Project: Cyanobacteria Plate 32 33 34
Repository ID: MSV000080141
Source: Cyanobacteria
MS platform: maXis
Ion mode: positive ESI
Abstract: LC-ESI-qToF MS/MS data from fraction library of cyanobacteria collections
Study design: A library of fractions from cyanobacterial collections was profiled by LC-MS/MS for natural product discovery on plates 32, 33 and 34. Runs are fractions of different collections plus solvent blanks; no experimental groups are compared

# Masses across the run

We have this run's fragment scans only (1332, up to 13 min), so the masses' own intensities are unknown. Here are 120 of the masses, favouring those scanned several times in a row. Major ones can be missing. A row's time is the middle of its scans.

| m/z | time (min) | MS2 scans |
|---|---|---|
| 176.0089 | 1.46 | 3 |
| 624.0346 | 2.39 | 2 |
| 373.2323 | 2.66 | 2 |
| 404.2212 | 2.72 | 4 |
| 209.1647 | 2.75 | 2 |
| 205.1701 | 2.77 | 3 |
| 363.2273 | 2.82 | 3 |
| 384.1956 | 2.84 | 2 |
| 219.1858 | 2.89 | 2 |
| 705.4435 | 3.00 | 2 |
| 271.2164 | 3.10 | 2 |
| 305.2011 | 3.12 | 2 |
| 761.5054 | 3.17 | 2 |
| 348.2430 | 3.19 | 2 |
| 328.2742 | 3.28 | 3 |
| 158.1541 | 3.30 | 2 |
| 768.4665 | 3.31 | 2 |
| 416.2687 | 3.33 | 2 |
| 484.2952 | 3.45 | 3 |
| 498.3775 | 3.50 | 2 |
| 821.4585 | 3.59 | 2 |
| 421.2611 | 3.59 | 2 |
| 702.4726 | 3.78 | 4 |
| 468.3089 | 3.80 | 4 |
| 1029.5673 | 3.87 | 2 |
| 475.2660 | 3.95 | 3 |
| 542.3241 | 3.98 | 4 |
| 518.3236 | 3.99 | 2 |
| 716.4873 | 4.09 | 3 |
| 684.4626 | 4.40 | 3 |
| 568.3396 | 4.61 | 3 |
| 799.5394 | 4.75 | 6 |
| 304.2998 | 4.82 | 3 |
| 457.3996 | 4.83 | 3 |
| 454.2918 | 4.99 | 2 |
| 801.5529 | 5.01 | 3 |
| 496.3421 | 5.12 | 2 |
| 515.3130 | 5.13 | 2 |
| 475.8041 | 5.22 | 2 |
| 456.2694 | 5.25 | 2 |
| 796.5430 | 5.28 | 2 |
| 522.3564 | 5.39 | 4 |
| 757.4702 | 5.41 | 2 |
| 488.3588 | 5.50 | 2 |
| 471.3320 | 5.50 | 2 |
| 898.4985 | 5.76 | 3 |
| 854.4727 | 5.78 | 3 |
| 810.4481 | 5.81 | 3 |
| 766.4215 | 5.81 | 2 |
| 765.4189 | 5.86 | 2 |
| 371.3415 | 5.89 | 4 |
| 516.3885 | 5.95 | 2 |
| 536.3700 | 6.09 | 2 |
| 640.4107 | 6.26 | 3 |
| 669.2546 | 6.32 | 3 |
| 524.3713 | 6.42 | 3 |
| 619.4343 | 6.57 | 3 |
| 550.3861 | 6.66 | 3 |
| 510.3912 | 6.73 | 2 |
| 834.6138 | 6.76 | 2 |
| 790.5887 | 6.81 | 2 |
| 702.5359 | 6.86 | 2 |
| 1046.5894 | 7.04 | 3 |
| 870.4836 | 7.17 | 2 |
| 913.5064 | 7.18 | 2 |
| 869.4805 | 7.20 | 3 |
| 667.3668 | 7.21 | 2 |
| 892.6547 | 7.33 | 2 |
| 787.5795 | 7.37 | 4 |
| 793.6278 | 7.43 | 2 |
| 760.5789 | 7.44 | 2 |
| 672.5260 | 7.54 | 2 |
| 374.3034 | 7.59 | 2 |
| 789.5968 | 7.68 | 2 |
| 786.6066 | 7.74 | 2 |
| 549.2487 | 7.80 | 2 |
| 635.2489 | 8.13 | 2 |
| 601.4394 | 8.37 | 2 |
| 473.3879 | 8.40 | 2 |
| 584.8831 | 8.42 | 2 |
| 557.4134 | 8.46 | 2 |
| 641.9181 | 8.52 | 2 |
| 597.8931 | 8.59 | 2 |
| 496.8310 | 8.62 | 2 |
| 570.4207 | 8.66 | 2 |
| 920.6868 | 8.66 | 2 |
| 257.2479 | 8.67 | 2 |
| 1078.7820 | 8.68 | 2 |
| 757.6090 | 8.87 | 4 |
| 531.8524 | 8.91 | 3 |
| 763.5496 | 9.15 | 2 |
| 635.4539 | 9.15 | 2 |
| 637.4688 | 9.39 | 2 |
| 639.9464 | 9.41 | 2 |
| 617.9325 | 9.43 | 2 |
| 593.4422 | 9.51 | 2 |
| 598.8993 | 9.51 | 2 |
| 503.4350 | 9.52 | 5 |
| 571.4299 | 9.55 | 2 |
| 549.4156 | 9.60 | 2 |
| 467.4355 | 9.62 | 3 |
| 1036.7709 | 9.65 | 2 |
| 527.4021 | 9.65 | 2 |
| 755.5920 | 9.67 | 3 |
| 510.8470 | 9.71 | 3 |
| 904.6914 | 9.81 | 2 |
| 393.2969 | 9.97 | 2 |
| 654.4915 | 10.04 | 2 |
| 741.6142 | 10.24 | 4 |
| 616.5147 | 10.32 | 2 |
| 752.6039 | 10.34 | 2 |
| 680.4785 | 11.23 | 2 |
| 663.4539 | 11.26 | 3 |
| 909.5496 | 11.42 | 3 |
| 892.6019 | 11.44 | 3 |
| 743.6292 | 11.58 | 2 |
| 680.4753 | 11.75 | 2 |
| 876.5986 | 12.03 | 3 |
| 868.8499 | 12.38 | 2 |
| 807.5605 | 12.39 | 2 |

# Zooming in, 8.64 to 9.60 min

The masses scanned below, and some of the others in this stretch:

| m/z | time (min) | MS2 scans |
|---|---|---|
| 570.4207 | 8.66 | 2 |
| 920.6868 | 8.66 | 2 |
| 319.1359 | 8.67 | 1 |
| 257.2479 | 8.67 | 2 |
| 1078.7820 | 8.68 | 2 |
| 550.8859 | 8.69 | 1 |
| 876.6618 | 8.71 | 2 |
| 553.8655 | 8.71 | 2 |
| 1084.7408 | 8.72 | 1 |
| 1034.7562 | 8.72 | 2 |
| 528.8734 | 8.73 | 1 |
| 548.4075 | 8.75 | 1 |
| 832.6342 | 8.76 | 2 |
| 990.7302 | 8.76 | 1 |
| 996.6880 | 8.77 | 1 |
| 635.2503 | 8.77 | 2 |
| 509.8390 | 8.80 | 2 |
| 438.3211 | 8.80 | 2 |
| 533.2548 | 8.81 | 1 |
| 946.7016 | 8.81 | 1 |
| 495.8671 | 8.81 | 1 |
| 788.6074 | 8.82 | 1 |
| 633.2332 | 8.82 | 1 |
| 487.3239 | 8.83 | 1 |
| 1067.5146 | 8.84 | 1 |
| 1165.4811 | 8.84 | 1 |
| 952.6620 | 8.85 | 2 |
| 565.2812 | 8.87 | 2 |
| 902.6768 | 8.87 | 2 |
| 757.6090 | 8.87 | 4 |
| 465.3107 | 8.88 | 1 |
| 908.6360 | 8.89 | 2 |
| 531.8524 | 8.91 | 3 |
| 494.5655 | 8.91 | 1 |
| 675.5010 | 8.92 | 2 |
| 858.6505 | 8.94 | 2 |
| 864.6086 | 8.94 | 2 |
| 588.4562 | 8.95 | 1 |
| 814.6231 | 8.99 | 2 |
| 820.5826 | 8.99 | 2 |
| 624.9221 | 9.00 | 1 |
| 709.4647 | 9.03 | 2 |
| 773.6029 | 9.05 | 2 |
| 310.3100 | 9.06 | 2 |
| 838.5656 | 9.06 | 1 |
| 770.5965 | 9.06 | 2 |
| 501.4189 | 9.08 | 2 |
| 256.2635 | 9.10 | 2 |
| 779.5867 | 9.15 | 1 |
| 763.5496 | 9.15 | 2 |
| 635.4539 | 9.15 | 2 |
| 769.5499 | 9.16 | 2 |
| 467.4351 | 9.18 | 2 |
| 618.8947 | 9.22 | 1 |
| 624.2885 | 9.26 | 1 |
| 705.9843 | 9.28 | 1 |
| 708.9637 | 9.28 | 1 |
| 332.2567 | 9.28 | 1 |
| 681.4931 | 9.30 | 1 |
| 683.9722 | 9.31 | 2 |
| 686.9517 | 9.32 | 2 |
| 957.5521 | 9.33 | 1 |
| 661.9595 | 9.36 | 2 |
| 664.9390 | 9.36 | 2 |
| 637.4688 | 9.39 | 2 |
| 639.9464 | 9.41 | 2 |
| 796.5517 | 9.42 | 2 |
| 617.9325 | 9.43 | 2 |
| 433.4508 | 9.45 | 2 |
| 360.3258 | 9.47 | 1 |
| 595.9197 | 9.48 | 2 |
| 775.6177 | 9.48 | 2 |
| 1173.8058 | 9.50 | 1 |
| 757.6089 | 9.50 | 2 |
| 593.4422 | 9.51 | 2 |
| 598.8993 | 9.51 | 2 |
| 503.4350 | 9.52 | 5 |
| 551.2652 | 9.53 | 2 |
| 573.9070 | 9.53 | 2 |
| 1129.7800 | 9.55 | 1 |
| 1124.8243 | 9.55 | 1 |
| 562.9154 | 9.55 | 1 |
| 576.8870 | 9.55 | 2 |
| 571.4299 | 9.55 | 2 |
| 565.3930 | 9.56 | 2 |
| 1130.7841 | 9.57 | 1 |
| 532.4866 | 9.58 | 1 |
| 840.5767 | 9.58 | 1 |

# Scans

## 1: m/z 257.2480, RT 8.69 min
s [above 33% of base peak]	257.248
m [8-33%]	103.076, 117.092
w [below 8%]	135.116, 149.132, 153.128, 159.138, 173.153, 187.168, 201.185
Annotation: Composition C16H33O2+; not identified further.
Annotated peaks:
- 257.248: C16H33O2+ (precursor)
- 201.185: C12H25O2+ loss of C4H8
- 173.153: C10H21O2+ loss of C6H12
- 159.138: C9H19O2+ loss of C7H14
- 135.116: C10H15+
- 117.092: C6H13O2+ loss of C10H20
- 103.076: C5H11O2+ loss of C11H22

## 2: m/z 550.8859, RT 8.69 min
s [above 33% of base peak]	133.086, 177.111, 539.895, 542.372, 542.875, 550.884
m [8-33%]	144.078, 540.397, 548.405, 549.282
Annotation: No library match. No formula scored well. Low-mass fragments fit 133.086 C6H13O3+. Often a marker: 133.086 (polyethylene glycol unit); isomers are possible.

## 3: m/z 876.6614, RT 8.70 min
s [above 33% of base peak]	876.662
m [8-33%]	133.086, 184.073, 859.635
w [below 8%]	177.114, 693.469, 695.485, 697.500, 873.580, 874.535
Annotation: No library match. No formula scored well. Neutral losses: NH3 to 859.635. Low-mass fragments fit 133.086 C6H13O3+. Often a marker: 133.086 (polyethylene glycol unit); isomers are possible.

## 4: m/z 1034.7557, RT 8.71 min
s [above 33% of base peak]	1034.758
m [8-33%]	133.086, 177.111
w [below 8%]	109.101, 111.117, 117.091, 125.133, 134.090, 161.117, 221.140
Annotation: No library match. No formula scored well. Low-mass fragments fit 133.086 C6H13O3+, 125.133 C9H17+, 117.091 C6H13O2+, 111.117 C8H15+, 109.101 C8H13+. Often a marker: 133.086 (polyethylene glycol unit); isomers are possible.

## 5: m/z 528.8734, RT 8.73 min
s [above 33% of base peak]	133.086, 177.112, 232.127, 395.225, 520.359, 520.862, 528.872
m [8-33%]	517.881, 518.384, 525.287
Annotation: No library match. No formula scored well. Low-mass fragments fit 133.086 C6H13O3+. Often a marker: 133.086 (polyethylene glycol unit); isomers are possible.

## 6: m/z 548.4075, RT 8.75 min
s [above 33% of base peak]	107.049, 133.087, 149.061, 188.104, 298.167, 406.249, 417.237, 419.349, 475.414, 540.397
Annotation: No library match. No formula scored well. Low-mass fragments fit 133.087 C6H13O3+, 107.049 C7H7O+. Often a marker: 133.087 (polyethylene glycol unit); isomers are possible.

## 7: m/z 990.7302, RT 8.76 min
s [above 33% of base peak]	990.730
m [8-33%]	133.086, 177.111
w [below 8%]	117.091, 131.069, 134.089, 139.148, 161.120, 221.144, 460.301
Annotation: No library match. No formula scored well. Low-mass fragments fit 139.148 C10H19+, 133.086 C6H13O3+, 117.091 C6H13O2+. Often a marker: 133.086 (polyethylene glycol unit); isomers are possible.

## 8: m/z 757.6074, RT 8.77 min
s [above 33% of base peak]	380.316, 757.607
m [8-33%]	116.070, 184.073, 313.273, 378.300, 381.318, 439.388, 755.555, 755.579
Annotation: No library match. No formula scored well. Low-mass fragments fit 116.070 C5H10NO2+.

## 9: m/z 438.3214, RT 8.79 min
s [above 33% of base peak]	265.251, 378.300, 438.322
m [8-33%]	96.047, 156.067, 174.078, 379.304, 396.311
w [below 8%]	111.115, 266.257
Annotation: Best ion formula, uncertain: C25H44NO5+. This scan alone may not settle the call.
Annotated peaks:
- 438.322: C25H44NO5+ (precursor)
- 396.311: C23H42NO4+ loss of C2H2O
- 378.300: C23H40NO3+ loss of C2H4O2

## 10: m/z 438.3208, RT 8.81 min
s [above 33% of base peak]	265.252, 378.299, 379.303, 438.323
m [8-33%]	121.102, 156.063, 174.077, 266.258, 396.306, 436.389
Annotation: Best ion formula, uncertain: C25H44NO5+.
Annotated peaks:
- 438.323: C25H44NO5+ (precursor)
- 378.299: C23H40NO3+ loss of C2H4O2
- 265.252: C18H33O+ loss of C7H11NO4
- 174.077: C7H12NO4+
- 121.102: C9H13+

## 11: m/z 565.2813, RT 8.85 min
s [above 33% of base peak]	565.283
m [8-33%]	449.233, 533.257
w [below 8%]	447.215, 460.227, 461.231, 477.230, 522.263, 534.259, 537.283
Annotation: Likely formula C34H36N4O4 ([M+H]+, ion C34H37N4O4+).

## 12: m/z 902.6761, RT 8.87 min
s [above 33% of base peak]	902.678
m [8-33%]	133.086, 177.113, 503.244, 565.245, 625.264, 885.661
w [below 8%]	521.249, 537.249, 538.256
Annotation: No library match. No formula scored well. Low-mass fragments fit 133.086 C6H13O3+. Often a marker: 133.086 (polyethylene glycol unit); isomers are possible.

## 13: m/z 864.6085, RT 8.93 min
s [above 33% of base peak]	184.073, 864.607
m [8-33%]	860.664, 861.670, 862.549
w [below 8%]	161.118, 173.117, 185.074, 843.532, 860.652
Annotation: Best ion formula, uncertain: C49H87NO9P+.
Annotated peaks:
- 864.607: C49H87NO9P+ (precursor)
- 184.073: C5H15NO4P+
- 173.117: C9H17O3+
- 161.118: C8H17O3+

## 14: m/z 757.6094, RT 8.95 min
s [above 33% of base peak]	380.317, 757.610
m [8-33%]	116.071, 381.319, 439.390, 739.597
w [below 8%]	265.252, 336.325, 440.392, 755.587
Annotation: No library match. No formula scored well. Neutral losses: H2O to 739.597. Low-mass fragments fit 116.071 C5H10NO2+.

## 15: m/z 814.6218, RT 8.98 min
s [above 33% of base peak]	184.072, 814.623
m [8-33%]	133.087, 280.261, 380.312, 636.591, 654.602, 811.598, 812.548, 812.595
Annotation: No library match. No formula scored well. Low-mass fragments fit 133.087 C6H13O3+. Often a marker: 133.087 (polyethylene glycol unit); isomers are possible.

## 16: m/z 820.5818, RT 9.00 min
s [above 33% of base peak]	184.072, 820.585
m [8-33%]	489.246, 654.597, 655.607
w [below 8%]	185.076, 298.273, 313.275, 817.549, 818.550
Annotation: Best ion formula, uncertain: C47H83NO8P+. This scan alone may not settle the call.

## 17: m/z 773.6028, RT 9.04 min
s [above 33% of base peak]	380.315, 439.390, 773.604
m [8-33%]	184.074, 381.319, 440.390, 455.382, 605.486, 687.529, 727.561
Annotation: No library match. No formula scored well. Neutral losses: C2H6O to 727.561.

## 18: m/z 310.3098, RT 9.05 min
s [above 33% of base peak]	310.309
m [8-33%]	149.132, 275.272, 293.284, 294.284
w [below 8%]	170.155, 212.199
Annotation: Composition C20H40NO+; not identified further. This scan alone may not settle the call.

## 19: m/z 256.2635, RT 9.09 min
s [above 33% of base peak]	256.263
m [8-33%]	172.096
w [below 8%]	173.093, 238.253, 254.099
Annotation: Best ion formula, uncertain: C16H34NO+.

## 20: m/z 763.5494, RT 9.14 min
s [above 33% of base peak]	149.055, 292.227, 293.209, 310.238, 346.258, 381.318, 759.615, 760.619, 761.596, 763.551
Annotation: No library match. No formula scored well.

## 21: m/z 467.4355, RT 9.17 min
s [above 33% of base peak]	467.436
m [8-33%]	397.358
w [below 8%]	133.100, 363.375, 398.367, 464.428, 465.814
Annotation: Best ion formula, uncertain: C32H55N2+.

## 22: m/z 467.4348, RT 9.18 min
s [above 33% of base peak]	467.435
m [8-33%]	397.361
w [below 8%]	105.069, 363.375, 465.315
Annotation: Best ion formula, uncertain: C32H55N2+. This scan alone may not settle the call.

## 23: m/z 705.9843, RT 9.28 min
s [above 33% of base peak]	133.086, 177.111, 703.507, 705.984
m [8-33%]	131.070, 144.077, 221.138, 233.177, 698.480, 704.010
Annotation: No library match. No formula scored well. Low-mass fragments fit 133.086 C6H13O3+, 131.070 C6H11O3+. Often a marker: 133.086 (polyethylene glycol unit); isomers are possible.

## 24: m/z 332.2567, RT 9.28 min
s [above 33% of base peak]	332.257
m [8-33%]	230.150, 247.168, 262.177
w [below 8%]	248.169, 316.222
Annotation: Best ion formula, uncertain: C19H35NNaO2+.
Candidates for C19H35NO2 [M+Na]+, with the chance of each:
- dicyclomine, CCN(CC)CCOC(=O)C1(C2CCCCC2)CCCCC1: 0.48
- something else: 0.52
Annotated peaks:
- 332.257: C19H35NNaO2+ (precursor)
- 262.177: C14H25NNaO2+ loss of C5H10
- 247.168: C14H24NaO2+ loss of C5H11N

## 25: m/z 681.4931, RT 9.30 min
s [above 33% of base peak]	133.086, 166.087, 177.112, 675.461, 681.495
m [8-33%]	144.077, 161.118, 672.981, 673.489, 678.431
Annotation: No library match. No formula scored well. Low-mass fragments fit 161.118 C8H17O3+, 144.077 C5H10N3O2+, 133.086 C6H13O3+. Often a marker: 133.086 (polyethylene glycol unit); isomers are possible.

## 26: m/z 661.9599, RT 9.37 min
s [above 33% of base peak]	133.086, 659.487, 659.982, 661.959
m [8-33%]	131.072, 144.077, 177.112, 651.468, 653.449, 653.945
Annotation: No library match. No formula scored well. Low-mass fragments fit 133.086 C6H13O3+. Often a marker: 133.086 (polyethylene glycol unit); isomers are possible.

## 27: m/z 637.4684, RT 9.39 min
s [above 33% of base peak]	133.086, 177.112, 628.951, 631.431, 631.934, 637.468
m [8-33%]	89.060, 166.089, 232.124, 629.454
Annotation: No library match. No formula scored well. Low-mass fragments fit 133.086 C6H13O3+, 89.060 C4H9O2+. Often a marker: 133.086 (polyethylene glycol unit), 89.060 (polyethylene glycol unit); isomers are possible.

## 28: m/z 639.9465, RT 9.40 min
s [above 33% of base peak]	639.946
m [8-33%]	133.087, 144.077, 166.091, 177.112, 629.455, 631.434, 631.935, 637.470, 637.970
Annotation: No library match. No formula scored well. Low-mass fragments fit 144.077 C5H10N3O2+.

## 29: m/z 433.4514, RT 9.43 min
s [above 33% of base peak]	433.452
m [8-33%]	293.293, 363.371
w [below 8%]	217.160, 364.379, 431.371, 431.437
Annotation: Best ion formula, uncertain: C29H57N2+.

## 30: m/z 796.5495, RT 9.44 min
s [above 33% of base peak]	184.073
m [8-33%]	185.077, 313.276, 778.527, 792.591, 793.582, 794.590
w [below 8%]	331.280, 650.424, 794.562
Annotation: Likely formula C44H78NO9P ([M+H]+, ion C44H79NO9P+).
Annotated peaks:
- 313.276: C22H35N+•
- 184.073: C5H15NO4P+

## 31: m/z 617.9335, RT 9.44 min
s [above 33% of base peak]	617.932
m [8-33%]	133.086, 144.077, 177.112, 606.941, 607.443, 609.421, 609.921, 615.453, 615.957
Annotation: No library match. No formula scored well. Low-mass fragments fit 144.077 C5H10N3O2+, 133.086 C6H13O3+. Often a marker: 133.086 (polyethylene glycol unit); isomers are possible.

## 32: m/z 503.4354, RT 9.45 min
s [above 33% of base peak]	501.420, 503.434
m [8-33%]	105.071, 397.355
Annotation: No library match. Formula candidates: C35H55N2+, score 0.21.

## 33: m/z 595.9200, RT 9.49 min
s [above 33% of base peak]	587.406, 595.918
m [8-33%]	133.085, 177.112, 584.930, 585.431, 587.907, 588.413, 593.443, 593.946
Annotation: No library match. No formula scored well.

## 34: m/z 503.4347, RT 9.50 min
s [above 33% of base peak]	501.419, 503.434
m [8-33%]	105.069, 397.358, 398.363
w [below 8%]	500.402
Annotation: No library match. Formula candidates: C35H55N2+, score 0.17.

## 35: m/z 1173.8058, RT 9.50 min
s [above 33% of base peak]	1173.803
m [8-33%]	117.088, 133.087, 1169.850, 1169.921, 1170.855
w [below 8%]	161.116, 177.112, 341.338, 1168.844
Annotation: Best ion formula, uncertain: C58H118NaO21+.

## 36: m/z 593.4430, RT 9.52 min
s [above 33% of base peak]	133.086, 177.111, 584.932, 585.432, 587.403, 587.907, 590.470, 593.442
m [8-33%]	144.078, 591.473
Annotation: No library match. No formula scored well.

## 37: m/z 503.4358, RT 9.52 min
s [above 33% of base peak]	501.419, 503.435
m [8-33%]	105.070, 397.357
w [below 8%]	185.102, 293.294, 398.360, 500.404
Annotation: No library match. Formula candidates: C35H55N2+, score 0.76. Under C35H55N2+: fragments: 397.357 C27H45N2+, 293.294 C19H37N2+, 105.070 C8H9+.

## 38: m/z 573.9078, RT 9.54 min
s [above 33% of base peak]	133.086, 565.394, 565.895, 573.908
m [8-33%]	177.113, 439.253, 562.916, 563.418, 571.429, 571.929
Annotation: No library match. No formula scored well. Low-mass fragments fit 133.086 C6H13O3+. Often a marker: 133.086 (polyethylene glycol unit); isomers are possible.

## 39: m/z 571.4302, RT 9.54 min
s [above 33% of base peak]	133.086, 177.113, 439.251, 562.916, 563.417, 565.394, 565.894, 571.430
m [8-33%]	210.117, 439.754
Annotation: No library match. No formula scored well.

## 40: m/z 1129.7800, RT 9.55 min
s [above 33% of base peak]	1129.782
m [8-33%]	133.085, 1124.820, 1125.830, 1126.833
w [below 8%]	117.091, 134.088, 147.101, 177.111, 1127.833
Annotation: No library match. No formula scored well. Low-mass fragments fit 147.101 C7H15O3+, 117.091 C6H13O2+.

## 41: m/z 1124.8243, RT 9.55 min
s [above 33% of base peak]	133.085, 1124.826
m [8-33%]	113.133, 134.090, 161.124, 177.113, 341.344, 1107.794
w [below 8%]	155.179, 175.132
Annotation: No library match. No formula scored well. Neutral losses: NH3 to 1107.794. Low-mass fragments fit 113.133 C8H17+.

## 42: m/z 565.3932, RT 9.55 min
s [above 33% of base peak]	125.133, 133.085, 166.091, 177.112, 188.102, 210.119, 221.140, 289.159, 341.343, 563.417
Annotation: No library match. No formula scored well. Low-mass fragments fit 125.133 C9H17+.

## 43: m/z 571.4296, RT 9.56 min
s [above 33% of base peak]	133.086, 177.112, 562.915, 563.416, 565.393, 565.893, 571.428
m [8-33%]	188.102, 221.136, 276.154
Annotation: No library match. No formula scored well. Low-mass fragments fit 133.086 C6H13O3+. Often a marker: 133.086 (polyethylene glycol unit); isomers are possible.

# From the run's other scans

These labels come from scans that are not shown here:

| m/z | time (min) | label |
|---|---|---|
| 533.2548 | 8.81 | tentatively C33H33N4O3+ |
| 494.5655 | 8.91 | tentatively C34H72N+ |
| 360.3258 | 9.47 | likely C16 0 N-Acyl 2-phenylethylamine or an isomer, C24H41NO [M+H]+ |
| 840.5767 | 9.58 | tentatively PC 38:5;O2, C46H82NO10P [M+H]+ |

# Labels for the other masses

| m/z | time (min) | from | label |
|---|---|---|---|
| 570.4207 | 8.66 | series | likely an ethoxylated polymer, one of a series with steps of C2H4O |
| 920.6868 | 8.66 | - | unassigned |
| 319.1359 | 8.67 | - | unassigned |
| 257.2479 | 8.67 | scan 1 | C16H33O2+ |
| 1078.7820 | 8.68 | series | likely an ethoxylated polymer, one of a series with steps of C2H4O |
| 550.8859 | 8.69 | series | likely an ethoxylated polymer, one of a series with steps of C2H4O |
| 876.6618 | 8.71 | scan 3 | unassigned |
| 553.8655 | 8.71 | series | likely an ethoxylated polymer, one of a series with steps of C2H4O |
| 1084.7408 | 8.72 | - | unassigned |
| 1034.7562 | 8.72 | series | likely an ethoxylated polymer, one of a series with steps of C2H4O |
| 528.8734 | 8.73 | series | likely an ethoxylated polymer, one of a series with steps of C2H4O |
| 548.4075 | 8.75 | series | likely an ethoxylated polymer, one of a series with steps of C2H4O |
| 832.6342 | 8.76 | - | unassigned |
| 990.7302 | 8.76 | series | likely an ethoxylated polymer, one of a series with steps of C2H4O |
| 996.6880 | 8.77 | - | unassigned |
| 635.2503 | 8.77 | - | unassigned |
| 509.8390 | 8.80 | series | likely an ethoxylated polymer, one of a series with steps of C2H4O |
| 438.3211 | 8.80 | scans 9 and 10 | tentatively C25H44NO5+ |
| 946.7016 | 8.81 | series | likely an ethoxylated polymer, one of a series with steps of C2H4O |
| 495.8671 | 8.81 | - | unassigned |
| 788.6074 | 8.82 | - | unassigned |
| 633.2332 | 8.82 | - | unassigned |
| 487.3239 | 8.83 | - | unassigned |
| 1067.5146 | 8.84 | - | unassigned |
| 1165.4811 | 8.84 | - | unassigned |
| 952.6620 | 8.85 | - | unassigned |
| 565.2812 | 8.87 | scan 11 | probably C34H36N4O4 [M+H]+ |
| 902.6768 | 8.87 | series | likely an ethoxylated polymer, one of a series with steps of C2H4O |
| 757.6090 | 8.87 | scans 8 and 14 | unassigned |
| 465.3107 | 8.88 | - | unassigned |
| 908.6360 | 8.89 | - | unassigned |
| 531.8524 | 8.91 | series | likely an ethoxylated polymer, one of a series with steps of C2H4O |
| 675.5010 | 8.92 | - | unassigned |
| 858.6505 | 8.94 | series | likely an ethoxylated polymer, one of a series with steps of C2H4O |
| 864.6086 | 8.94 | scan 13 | tentatively C49H87NO9P+ |
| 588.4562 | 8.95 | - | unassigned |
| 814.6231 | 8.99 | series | likely an ethoxylated polymer, one of a series with steps of C2H4O |
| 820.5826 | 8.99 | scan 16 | tentatively C47H83NO8P+ |
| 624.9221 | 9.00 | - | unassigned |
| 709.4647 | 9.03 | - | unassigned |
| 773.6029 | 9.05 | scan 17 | unassigned |
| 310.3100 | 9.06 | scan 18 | probably C20H40NO+ |
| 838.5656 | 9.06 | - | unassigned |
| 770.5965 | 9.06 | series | likely an ethoxylated polymer, one of a series with steps of C2H4O |
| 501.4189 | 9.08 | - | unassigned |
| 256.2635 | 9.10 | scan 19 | tentatively C16H34NO+ |
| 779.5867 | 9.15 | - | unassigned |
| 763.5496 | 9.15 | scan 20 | unassigned |
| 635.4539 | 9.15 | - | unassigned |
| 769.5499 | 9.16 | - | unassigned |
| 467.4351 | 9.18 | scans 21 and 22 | tentatively C32H55N2+ |
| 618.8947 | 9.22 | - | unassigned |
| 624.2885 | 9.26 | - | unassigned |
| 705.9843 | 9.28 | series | likely an ethoxylated polymer, one of a series with steps of C2H4O |
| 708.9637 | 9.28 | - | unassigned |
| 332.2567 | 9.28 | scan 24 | tentatively C19H35NNaO2+ |
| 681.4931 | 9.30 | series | likely an ethoxylated polymer, one of a series with steps of C2H4O |
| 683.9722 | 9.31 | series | likely an ethoxylated polymer, one of a series with steps of C2H4O |
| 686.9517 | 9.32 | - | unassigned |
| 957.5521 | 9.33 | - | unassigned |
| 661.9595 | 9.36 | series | likely an ethoxylated polymer, one of a series with steps of C2H4O |
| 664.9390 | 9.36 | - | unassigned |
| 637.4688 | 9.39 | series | likely an ethoxylated polymer, one of a series with steps of C2H4O |
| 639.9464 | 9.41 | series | likely an ethoxylated polymer, one of a series with steps of C2H4O |
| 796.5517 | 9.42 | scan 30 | probably C44H78NO9P [M+H]+ |
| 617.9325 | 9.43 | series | likely an ethoxylated polymer, one of a series with steps of C2H4O |
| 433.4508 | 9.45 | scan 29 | tentatively C29H57N2+ |
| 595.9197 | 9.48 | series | likely an ethoxylated polymer, one of a series with steps of C2H4O |
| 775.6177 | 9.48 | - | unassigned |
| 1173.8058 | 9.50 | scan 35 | tentatively C58H118NaO21+ |
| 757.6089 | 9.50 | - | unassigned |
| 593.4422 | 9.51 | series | likely an ethoxylated polymer, one of a series with steps of C2H4O |
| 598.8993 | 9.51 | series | likely an ethoxylated polymer, one of a series with steps of C2H4O |
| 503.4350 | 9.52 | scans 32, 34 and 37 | unassigned |
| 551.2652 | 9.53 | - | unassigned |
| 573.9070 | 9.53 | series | likely an ethoxylated polymer, one of a series with steps of C2H4O |
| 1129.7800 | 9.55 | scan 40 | unassigned |
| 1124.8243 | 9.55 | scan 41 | unassigned |
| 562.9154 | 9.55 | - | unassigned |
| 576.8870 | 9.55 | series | likely an ethoxylated polymer, one of a series with steps of C2H4O |
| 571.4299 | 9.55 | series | likely an ethoxylated polymer, one of a series with steps of C2H4O |
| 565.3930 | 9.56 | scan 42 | unassigned |
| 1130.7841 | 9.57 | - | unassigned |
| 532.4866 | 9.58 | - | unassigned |